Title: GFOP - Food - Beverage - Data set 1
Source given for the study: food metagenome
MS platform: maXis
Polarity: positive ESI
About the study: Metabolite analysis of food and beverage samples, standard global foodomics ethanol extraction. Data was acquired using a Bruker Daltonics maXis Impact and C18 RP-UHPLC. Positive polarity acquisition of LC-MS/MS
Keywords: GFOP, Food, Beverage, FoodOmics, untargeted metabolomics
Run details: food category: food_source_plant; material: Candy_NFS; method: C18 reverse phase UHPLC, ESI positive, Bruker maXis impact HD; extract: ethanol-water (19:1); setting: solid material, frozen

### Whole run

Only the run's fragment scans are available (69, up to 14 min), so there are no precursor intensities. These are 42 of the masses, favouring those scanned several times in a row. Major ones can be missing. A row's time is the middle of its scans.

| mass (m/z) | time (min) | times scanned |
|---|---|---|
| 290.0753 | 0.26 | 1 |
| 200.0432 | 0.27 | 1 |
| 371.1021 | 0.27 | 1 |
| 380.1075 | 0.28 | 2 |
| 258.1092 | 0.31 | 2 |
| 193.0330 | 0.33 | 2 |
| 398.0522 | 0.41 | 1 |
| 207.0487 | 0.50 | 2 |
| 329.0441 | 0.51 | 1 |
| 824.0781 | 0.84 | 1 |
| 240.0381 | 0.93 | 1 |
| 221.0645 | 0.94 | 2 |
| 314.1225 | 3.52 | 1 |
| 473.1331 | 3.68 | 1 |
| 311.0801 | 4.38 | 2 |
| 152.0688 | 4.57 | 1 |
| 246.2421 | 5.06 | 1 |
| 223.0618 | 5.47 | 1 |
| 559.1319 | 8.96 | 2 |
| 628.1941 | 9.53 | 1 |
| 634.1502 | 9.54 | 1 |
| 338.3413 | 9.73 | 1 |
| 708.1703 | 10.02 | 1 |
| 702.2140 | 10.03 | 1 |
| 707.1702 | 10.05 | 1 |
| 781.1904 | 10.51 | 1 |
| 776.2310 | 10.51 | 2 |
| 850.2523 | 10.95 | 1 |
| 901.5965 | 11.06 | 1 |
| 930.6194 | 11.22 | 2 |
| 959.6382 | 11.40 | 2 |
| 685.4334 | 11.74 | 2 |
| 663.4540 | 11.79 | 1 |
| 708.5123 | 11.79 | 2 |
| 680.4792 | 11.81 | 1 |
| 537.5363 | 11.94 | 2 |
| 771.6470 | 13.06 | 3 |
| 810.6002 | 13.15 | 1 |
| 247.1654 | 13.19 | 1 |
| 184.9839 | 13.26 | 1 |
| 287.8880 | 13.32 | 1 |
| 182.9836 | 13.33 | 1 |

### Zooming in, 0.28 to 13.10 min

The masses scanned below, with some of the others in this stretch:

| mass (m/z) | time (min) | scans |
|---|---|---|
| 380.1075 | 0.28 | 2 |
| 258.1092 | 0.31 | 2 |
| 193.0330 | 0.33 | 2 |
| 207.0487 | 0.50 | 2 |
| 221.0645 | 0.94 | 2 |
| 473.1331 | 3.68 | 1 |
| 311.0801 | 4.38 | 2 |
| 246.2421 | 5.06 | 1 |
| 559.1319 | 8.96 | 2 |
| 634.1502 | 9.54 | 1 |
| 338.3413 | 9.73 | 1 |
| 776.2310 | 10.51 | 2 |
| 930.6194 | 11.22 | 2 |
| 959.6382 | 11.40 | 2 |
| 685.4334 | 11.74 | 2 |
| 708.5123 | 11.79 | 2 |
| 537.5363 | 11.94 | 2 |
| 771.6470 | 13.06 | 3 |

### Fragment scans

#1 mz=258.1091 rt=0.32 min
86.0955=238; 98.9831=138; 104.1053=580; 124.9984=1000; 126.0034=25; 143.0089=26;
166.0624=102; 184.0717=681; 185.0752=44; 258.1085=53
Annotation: Ion formula C8H21NO6P+; adduct and structure open. This scan alone may not settle the call.

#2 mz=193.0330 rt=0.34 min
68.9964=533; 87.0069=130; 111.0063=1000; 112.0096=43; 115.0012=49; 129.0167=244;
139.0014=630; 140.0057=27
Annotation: Ion formula C6H9O7+; adduct and structure open. Another ion of the same compound would help confirm this.

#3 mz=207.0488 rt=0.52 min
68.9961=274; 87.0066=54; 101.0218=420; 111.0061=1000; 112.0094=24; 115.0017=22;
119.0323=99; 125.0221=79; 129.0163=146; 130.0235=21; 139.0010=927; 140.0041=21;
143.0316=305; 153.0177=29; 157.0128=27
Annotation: Tentative composition C7H11O7+. This scan alone may not settle the call. Some main peaks are unassigned, so the spectrum may be mixed.

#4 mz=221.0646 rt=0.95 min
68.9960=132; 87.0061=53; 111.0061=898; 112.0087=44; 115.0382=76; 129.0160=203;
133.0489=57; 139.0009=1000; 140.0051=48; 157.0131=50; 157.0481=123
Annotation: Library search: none. No confident formula. Mass differences fit CH2O2 + H2O to 157.0481. Fragments with one fitting formula: 115.0382 C5H7O3+.

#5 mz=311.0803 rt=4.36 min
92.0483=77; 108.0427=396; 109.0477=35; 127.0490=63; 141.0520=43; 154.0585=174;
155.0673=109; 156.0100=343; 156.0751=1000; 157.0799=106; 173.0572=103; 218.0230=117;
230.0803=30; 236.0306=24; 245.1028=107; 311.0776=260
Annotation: Tentative composition C12H15N4O4S+. This scan alone may not settle the call.

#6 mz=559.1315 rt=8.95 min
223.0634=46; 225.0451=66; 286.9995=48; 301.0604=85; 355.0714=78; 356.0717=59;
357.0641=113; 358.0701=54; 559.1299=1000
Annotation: Reads as siloxane background ion. This scan alone may not settle the call.

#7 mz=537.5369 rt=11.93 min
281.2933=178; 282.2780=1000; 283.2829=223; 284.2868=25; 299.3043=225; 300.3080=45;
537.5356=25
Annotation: [M+H]+ of C34H68N2O2; a weak lead is N-[2-(hexadecanoylamino)ethyl]hexadecanamide, CCCCCCCCCCCCCCCC(=O)NCCNC(=O)CCCCCCCCCCCCCCC or something close to it. Class: Fatty Acyls.
Fragment ions:
281.2933 C18H37N2+
282.2780 C18H36NO+
299.3043 C18H39N2O+
537.5356 C34H69N2O2+ (precursor)

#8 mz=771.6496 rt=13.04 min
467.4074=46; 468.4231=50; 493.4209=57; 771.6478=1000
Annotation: Tentative composition C47H88NaO6+.
Fragment ions:
493.4209 C29H58NaO4+
771.6478 C47H88NaO6+ (precursor)

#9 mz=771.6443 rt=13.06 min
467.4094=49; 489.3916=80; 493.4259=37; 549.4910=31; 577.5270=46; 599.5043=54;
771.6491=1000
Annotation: Likely formula C47H88O6 ([M+Na]+, ion C47H88NaO6+).
Fragment ions:
549.4910 C35H65O4+
599.5043 C37H68NaO4+
771.6491 C47H88NaO6+ (precursor)

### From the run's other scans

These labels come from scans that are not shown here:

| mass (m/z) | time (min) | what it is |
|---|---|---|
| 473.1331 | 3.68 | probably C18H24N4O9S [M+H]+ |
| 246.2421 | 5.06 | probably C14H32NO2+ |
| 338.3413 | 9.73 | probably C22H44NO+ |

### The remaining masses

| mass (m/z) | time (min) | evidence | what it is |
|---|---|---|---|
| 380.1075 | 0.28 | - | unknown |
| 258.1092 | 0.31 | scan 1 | probably C8H21NO6P+ |
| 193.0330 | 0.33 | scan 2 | probably C6H9O7+ |
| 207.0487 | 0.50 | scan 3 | tentatively C7H11O7+ (the spectrum may be mixed) |
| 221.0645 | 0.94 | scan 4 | unknown |
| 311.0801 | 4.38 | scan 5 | tentatively C12H15N4O4S+ |
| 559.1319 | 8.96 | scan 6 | probably a siloxane background ion |
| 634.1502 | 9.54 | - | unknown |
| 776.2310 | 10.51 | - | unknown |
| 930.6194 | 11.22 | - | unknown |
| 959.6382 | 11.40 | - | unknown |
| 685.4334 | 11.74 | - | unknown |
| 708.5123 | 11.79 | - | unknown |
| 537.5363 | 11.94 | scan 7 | tentatively N-[2-(hexadecanoylamino)ethyl]hexadecanamide or an isomer, C34H68N2O2 [M+H]+, usually a lab contaminant |
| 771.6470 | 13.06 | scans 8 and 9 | probably C47H88O6 [M+Na]+ |